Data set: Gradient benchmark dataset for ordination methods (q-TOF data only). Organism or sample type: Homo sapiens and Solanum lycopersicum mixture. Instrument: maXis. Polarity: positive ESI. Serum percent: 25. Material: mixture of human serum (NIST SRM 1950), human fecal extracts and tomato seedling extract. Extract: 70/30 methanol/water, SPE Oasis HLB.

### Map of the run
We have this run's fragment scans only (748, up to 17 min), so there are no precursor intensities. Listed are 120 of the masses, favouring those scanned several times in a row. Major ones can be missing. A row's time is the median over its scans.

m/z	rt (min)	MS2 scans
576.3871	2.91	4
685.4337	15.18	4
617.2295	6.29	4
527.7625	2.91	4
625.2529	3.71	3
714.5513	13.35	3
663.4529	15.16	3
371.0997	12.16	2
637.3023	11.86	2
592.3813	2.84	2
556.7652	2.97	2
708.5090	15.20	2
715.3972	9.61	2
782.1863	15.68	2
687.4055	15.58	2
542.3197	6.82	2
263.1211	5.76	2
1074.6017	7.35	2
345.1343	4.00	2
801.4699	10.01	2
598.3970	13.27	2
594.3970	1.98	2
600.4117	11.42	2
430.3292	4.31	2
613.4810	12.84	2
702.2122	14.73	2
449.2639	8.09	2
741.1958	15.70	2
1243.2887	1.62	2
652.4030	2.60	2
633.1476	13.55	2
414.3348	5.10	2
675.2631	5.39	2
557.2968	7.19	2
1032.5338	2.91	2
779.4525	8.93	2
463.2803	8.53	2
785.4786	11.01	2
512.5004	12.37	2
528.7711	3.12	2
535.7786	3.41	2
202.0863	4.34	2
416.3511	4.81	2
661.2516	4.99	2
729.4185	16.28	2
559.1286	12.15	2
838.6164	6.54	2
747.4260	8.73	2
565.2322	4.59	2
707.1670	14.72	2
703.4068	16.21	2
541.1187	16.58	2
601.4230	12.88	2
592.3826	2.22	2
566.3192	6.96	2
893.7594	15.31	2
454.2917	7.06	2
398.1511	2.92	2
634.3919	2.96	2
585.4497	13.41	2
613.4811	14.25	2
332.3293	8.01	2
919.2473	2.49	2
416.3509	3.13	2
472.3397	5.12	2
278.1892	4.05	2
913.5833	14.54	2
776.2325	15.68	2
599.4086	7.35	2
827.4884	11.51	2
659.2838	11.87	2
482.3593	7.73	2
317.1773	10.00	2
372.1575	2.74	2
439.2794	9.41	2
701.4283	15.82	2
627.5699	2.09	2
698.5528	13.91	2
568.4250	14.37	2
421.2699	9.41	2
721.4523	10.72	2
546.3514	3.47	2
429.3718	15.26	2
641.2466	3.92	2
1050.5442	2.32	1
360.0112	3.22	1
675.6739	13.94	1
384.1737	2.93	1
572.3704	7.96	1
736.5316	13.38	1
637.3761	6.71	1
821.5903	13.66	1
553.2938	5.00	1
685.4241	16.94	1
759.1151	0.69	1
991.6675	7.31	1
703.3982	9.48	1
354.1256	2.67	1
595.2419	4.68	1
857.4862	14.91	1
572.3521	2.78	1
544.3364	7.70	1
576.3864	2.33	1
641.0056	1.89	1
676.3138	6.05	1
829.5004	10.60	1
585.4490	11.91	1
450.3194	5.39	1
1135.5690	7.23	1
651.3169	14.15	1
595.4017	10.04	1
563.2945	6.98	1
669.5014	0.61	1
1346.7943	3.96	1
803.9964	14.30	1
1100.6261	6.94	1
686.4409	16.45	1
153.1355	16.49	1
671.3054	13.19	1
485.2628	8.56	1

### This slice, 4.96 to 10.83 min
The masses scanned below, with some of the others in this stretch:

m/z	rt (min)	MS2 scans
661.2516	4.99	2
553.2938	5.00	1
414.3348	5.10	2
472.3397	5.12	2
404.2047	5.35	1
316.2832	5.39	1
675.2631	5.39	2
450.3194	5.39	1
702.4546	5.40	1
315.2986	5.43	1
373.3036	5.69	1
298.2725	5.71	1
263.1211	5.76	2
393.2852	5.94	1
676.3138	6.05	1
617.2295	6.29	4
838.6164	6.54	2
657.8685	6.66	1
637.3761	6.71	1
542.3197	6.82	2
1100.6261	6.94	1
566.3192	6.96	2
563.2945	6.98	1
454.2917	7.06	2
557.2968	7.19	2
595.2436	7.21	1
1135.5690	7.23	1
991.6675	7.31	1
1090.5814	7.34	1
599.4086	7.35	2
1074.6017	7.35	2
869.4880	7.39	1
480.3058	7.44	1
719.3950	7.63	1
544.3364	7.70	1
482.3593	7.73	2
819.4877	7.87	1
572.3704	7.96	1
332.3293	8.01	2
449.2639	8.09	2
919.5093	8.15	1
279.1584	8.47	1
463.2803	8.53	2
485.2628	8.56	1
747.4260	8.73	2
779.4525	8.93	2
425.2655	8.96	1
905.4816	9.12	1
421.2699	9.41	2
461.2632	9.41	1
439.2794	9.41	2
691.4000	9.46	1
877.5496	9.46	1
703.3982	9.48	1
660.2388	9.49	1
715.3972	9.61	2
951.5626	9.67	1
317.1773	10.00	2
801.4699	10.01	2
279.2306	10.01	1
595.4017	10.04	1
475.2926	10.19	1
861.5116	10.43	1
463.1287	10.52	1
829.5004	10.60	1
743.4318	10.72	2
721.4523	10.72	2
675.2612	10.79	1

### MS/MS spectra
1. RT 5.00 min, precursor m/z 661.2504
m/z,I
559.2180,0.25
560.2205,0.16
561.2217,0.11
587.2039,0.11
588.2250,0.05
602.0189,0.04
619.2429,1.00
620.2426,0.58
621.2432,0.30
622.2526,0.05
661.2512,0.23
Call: Losses from the precursor: C2H2O to 619.2429.

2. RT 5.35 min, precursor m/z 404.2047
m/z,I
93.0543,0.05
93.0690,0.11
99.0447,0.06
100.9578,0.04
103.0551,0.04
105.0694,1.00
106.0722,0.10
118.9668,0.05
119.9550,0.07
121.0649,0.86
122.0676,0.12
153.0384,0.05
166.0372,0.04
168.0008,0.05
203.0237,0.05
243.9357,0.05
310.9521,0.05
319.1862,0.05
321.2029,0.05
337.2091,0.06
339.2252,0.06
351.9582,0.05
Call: Ion formula probably C22H30NO6+. Another ion of the same compound would help confirm this.
Fragment ions:
  153.0384 = C4H9O6+
  121.0649 = C8H9O+
  105.0694 = C8H9+
  99.0447 = C5H7O2+
  93.0690 = C7H9+
  93.0543 = C3H9O3+

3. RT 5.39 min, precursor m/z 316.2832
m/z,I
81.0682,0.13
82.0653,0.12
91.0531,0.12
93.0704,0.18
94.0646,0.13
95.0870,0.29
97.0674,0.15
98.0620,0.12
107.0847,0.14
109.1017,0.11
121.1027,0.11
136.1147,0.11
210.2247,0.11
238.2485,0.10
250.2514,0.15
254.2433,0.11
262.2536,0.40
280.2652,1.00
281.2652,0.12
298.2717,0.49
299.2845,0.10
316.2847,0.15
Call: Ion formula probably C18H38NO3+.

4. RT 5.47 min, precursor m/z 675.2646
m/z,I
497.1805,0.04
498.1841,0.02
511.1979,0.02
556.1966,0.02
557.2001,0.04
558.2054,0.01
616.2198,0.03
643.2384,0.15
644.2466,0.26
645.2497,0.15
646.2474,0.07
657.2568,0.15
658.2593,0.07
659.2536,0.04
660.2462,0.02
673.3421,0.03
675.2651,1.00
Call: Losses from the precursor: H2O to 657.2568, CH4O to 643.2384.

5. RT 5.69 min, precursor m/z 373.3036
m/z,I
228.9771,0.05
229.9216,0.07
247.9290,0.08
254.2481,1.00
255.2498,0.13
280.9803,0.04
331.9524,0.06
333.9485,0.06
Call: Ion formula probably C20H41N2O4+. A better scan would help confirm this.
Fragment ions:
  254.2481 = C16H32NO+
Possible structures for C20H40N2O4 [M+H]+ (probability):
  21% CCCCCCCCCCCCCC(=O)NCCN(CCO)CC(=O)O
  79% none of these

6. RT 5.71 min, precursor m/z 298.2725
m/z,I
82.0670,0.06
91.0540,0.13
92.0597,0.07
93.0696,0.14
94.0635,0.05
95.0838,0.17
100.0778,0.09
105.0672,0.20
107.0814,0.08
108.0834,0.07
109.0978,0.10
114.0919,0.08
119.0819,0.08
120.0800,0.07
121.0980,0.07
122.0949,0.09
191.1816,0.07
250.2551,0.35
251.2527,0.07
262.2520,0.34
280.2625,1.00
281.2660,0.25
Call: C18H36NO2+; most likely C18H35NO2 as [M+H]+. No structure assigned. A better scan would help confirm this.
Fragment ions:
  280.2625 = C18H34NO+
  262.2520 = C18H32N+
  120.0800 = C8H10N+
  114.0919 = C6H12NO+
  93.0696 = C7H9+
  91.0540 = C7H7+

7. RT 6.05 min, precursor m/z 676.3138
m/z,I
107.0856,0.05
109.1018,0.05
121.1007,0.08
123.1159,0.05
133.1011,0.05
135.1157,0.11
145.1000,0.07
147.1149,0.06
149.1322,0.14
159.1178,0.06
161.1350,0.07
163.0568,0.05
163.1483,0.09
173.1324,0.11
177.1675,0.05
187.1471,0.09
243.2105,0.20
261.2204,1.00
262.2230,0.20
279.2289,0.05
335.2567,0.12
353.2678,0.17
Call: Low-mass fragments fit 173.1324 C13H17+, 163.1483 C12H19+, 149.1322 C11H17+, 145.1000 C11H13+, 135.1157 C10H15+, 133.1011 C10H13+, 123.1159 C9H15+, 121.1007 C9H13+.

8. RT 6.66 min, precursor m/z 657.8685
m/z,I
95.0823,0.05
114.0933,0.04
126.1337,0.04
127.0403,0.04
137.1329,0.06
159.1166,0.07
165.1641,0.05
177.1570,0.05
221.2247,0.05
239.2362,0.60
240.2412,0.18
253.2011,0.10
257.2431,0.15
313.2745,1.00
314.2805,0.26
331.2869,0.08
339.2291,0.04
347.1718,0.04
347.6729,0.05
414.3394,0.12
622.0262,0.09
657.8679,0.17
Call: Low-mass fragments fit 165.1641 C12H21+, 159.1166 C12H15+, 137.1329 C10H17+.

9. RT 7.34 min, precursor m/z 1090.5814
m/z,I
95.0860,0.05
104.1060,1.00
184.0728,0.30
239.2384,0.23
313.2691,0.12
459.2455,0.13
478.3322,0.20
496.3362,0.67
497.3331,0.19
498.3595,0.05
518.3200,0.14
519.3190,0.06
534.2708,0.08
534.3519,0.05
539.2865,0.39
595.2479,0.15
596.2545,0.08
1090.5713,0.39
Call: Low-mass fragments fit 104.1060 C5H14NO+, 95.0860 C7H11+.

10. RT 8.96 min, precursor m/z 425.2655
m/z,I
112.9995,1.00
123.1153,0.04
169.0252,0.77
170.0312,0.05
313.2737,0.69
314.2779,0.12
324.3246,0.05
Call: Tentatively CCCCCCCCCCCCCCCC(=O)OCC(O)COP(=O)(O)OC or a related isomer (C20H41O7P, [M+H]+).
Fragment ions:
  313.2737 = C19H37O3+
  169.0252 = C4H10O5P+
  112.9995 = CH6O4P+
Possible structures for C20H41O7P [M+H]+ (probability):
  36% CCCCCCCCCCCCCCCC(=O)OCC(O)COP(=O)(O)OC
  5% CCCCCCCCCCCCCCCC(=O)OC(CO)COP(=O)(O)OC (in silico)
  59% none of these

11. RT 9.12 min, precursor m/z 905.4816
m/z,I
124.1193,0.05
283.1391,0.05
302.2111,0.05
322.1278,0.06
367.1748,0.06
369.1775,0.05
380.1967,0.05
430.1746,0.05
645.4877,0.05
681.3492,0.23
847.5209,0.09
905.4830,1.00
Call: Ion formula probably C46H74NaO16+. A better scan would help confirm this.
Fragment ions:
  905.4830 = C46H74NaO16+ precursor
  681.3492 = C35H53O13+
  367.1748 = C19H27O7+
  283.1391 = C11H23O8+

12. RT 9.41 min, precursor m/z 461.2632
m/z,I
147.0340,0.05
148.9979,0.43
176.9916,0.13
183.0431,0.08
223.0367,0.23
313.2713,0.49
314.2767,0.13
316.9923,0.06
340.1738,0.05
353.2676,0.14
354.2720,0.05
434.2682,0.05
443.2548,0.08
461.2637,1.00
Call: Tentatively CCCCCCCCCCCCCCCC(=O)OCC(O)COP(=O)(O)OCC or a related isomer (C21H43O7P, [M+Na]+).
Fragment ions:
  461.2637 = C21H43NaO7P+ precursor
  443.2548 = C21H41NaO6P+
  353.2676 = C21H37O4+
  313.2713 = C19H37O3+
  176.9916 = C3H7NaO5P+
  148.9979 = C2H7NaO4P+
Possible structures for C21H43O7P [M+Na]+ (probability):
  31% CCCCCCCCCCCCCCCC(=O)OCC(O)COP(=O)(O)OCC
  24% CCCCCCCCCCCCCCCC(=O)OCC(O)COP(=O)(OC)OC
  45% none of these

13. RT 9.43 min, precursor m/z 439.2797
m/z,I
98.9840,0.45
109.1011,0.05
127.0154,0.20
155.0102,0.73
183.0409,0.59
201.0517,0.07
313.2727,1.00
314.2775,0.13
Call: Tentatively CCCCCCCCCCCCCCCC(=O)OCC(O)COP(=O)(O)OCC or a related isomer (C21H43O7P, [M+H]+). Likely class: Glycerophospholipids.
Fragment ions:
  313.2727 = C19H37O3+
  201.0517 = C5H14O6P+
  183.0409 = C5H12O5P+
  155.0102 = C3H8O5P+
  127.0154 = C2H8O4P+
  109.1011 = C8H13+
  98.9840 = H4O4P+
Possible structures for C21H43O7P [M+H]+ (probability):
  40% CCCCCCCCCCCCCCCC(=O)OCC(O)COP(=O)(O)OCC
  7% CCCCCCCCCCCCCCCC(=O)OCC(O)COP(=O)(OC)OC
  53% none of these

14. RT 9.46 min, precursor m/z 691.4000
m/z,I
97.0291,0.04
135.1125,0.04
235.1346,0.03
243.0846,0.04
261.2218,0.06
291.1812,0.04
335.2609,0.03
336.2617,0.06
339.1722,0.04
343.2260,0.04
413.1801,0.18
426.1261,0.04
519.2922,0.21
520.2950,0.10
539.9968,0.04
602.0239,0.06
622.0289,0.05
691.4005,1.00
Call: Low-mass fragments fit 135.1125 C5H15N2O2+, 97.0291 C5H5O2+.

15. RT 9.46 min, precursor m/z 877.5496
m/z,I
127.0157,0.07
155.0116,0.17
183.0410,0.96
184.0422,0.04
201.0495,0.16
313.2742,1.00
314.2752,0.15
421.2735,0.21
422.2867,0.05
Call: Appears at about the same time as scan 13, and the two masses fit one molecule, C21H43O7P, as [M+H]+ there and [2M+H]+ here. So this ion is probably C42H87O14P2+.
Fragment ions:
  421.2735 = C28H37O3+
  313.2742 = C19H37O3+
  183.0410 = C5H12O5P+
  127.0157 = C2H8O4P+

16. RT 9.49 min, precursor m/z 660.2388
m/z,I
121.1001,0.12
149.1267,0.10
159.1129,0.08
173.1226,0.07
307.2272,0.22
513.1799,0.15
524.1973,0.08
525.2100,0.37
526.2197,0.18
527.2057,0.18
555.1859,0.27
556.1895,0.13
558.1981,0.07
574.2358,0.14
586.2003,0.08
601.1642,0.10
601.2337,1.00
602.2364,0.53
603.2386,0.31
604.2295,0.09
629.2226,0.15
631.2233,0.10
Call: Losses from the precursor: C3H9N to 601.1642. Low-mass fragments fit 121.1001 C9H13+.

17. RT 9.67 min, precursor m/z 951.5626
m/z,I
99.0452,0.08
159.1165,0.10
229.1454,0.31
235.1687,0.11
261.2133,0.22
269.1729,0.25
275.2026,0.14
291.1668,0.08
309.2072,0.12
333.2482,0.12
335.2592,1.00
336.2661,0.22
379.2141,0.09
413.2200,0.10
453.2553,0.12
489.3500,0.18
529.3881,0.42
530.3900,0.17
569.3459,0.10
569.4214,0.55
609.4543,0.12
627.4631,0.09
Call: Ion formula probably C51H83O16+. A better scan would help confirm this.
Fragment ions:
  627.4631 = C39H63O6+
  609.4543 = C32H65O10+
  569.3459 = C34H49O7+
  529.3881 = C33H53O5+
  489.3500 = C37H45+
  453.2553 = C35H33+
  336.2661 = C21H36O3+•
  335.2592 = C21H35O3+
  269.1729 = C15H25O4+
  235.1687 = C15H23O2+
  159.1165 = C12H15+

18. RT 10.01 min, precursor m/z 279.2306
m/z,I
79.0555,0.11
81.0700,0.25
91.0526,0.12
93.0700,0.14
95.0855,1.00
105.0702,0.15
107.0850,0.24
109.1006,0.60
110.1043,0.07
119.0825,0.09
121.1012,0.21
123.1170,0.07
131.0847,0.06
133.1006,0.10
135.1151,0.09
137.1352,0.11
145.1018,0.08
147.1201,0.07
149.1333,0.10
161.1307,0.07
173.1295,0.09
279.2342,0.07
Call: Likely the lipid FA 18:3 (C18H30O2, [M+H]+).
Fragment ions:
  279.2342 = C18H31O2+ precursor
  145.1018 = C11H13+
  133.1006 = C10H13+
  131.0847 = C10H11+
  123.1170 = C9H15+
  121.1012 = C9H13+
  109.1006 = C8H13+
  107.0850 = C8H11+
  105.0702 = C8H9+
  95.0855 = C7H11+
  93.0700 = C7H9+
  81.0700 = C6H9+

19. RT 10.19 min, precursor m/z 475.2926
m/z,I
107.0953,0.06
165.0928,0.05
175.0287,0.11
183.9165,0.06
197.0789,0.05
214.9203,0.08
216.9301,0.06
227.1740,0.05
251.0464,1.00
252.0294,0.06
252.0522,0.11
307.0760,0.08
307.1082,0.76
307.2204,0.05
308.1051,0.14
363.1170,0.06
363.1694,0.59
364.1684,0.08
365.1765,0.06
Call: C28H44O4P+; most likely C28H43O4P as [M+H]+. No structure assigned. A better scan would help confirm this.
Fragment ions:
  363.1694 = C20H28O4P+
  307.1082 = C16H20O4P+
  251.0464 = C12H12O4P+
Possible structures for C28H43O4P [M+H]+ (probability):
  24% bis(2,4-ditert-butylphenyl) hydrogen phosphate, CC(C)(C)c1ccc(OP(=O)(O)Oc2ccc(C(C)(C)C)cc2C(C)(C)C)c(C(C)(C)C)c1
  6% bis(4-tert-butylphenyl) 2-ethylhexyl phosphate, CCCCC(CC)COP(=O)(Oc1ccc(C(C)(C)C)cc1)Oc1ccc(C(C)(C)C)cc1
  3% CC(C)(C)CC(C)(C)c1ccc(OP(=O)(O)Oc2ccc(C(C)(C)CC(C)(C)C)cc2)cc1
  67% none of these

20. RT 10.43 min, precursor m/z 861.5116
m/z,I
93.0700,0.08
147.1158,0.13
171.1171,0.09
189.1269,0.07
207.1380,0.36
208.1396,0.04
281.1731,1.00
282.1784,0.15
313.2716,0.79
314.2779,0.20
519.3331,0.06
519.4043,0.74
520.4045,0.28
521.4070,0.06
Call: Low-mass fragments fit 171.1171 C13H15+, 147.1158 C11H15+, 93.0700 C7H9+.

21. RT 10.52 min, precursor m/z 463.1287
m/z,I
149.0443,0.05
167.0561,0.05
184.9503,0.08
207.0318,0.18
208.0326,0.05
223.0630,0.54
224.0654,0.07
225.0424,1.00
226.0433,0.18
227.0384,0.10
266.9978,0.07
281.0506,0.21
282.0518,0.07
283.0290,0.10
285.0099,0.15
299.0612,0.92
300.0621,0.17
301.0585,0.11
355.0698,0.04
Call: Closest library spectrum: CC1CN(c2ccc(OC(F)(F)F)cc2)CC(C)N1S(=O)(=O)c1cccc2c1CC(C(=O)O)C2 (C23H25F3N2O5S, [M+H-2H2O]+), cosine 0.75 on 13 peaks; too weak to name it.

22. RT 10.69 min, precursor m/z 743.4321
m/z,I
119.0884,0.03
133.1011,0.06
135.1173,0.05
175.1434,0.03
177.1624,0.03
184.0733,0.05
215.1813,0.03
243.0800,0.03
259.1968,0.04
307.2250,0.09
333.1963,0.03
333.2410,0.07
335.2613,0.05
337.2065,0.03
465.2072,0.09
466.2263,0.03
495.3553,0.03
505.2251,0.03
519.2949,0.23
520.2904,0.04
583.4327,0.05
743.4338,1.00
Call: Low-mass fragments fit 135.1173 C10H15+, 133.1011 C10H13+.

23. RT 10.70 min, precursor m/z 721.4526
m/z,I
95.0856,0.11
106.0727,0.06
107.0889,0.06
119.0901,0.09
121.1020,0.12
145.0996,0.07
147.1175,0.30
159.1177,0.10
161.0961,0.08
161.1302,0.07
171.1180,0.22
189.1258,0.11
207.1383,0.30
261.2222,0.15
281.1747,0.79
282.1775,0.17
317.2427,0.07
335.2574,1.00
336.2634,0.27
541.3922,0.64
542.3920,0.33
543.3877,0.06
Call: Losses from the precursor: C6H12O6 to 541.3922. Low-mass fragments fit 95.0856 C7H11+.

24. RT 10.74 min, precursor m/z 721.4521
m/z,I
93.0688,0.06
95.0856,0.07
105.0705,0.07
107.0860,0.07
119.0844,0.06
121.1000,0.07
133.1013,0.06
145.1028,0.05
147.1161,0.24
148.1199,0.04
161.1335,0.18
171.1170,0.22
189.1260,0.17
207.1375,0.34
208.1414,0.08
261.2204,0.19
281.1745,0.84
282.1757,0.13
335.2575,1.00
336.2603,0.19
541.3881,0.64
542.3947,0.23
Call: Losses from the precursor: C6H12O6 to 541.3881. Low-mass fragments fit 171.1170 C13H15+, 147.1161 C11H15+, 133.1013 C10H13+, 121.1000 C9H13+, 119.0844 C9H11+, 107.0860 C8H11+, 105.0705 C8H9+, 95.0856 C7H11+, 93.0688 C7H9+.

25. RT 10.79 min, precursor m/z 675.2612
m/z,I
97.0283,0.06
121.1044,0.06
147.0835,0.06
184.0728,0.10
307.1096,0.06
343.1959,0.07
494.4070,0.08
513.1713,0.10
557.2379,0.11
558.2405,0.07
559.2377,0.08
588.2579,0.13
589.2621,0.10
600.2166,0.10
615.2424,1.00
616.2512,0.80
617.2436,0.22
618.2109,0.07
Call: Losses from the precursor: C2H4O2 to 615.2424, C3H2O3 to 589.2621. Low-mass fragments fit 97.0283 C5H5O2+.

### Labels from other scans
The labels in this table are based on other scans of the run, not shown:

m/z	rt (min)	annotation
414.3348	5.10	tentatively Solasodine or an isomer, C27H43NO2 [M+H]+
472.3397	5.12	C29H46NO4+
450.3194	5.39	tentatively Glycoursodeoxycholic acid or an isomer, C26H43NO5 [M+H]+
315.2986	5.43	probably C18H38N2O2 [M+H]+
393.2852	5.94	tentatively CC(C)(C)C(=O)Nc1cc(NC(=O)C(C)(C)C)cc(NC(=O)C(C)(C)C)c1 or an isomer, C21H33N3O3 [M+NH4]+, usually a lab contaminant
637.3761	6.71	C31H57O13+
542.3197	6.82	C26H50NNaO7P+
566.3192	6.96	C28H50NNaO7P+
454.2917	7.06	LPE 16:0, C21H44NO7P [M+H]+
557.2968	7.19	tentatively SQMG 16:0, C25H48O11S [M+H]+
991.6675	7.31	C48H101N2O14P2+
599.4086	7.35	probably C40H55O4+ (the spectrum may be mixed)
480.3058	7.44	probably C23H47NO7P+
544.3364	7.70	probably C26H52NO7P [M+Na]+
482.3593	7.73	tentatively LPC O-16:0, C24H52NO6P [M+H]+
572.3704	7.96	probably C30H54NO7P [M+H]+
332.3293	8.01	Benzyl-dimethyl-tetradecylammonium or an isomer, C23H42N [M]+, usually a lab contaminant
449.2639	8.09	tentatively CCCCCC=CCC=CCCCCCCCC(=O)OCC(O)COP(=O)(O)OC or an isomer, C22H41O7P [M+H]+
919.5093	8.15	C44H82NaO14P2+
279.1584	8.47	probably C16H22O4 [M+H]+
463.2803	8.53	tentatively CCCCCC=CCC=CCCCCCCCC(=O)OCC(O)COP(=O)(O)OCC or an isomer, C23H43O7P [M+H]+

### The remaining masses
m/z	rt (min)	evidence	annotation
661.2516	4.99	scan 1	unassigned
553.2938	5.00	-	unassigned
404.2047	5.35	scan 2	tentatively C22H30NO6+
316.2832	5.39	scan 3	tentatively C18H38NO3+
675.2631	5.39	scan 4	unassigned
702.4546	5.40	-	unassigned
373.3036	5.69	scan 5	tentatively C20H41N2O4+
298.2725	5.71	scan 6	probably C18H35NO2 [M+H]+
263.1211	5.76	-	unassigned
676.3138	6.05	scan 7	unassigned
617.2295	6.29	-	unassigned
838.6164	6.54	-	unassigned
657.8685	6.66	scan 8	unassigned
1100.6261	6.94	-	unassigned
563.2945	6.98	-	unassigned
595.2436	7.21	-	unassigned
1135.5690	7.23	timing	probably [2M+Na]+ of the molecule that gives 557.2968 (tentatively SQMG 16:0)
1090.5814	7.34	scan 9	unassigned
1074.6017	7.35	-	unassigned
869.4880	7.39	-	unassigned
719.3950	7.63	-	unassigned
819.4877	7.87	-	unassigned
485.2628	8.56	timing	probably [M+Na]+ of the molecule that gives 463.2803 (tentatively CCCCCC=CCC=CCCCCCCCC(=O)OCC(O)COP(=O)(O)OCC or an isomer)
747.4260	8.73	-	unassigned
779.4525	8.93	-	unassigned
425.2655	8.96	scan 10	tentatively CCCCCCCCCCCCCCCC(=O)OCC(O)COP(=O)(O)OC or an isomer, C20H41O7P [M+H]+
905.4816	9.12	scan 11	tentatively C46H74NaO16+
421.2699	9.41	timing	probably [M+H-H2O]+ of the molecule that gives 439.2794 (tentatively CCCCCCCCCCCCCCCC(=O)OCC(O)COP(=O)(O)OCC or an isomer)
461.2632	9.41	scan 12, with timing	probably [M+Na]+ of the molecule that gives 439.2794 (tentatively CCCCCCCCCCCCCCCC(=O)OCC(O)COP(=O)(O)OCC or an isomer)
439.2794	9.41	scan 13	tentatively CCCCCCCCCCCCCCCC(=O)OCC(O)COP(=O)(O)OCC or an isomer, C21H43O7P [M+H]+
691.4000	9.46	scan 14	unassigned
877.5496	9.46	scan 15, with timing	probably [2M+H]+ of the molecule that gives 439.2794 (tentatively CCCCCCCCCCCCCCCC(=O)OCC(O)COP(=O)(O)OCC or an isomer)
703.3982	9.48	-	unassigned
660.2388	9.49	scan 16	unassigned
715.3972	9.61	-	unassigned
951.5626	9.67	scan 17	tentatively C51H83O16+
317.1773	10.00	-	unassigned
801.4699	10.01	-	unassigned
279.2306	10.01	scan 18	likely FA 18:3, C18H30O2 [M+H]+
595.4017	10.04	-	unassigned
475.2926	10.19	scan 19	probably C28H43O4P [M+H]+
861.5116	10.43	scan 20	unassigned
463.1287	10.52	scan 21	unassigned
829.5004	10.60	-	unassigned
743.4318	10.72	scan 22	unassigned
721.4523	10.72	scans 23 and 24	unassigned
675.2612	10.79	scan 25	unassigned

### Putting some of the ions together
- At 7.19 min, 2 masses probably come from one molecule, tentatively SQMG 16:0 (C25H48O11S): 557.2968 [M+H]+ and 1135.5690 [2M+Na]+.
- At 8.53 min, 2 masses probably come from one molecule, tentatively CCCCCC=CCC=CCCCCCCCC(=O)OCC(O)COP(=O)(O)OCC or an isomer (C23H43O7P): 463.2803 [M+H]+ and 485.2628 [M+Na]+.
- At 9.41 min, 4 masses probably come from one molecule, tentatively CCCCCCCCCCCCCCCC(=O)OCC(O)COP(=O)(O)OCC or an isomer (C21H43O7P): 439.2794 [M+H]+, 461.2632 [M+Na]+, 421.2699 [M+H-H2O]+ and 877.5496 [2M+H]+.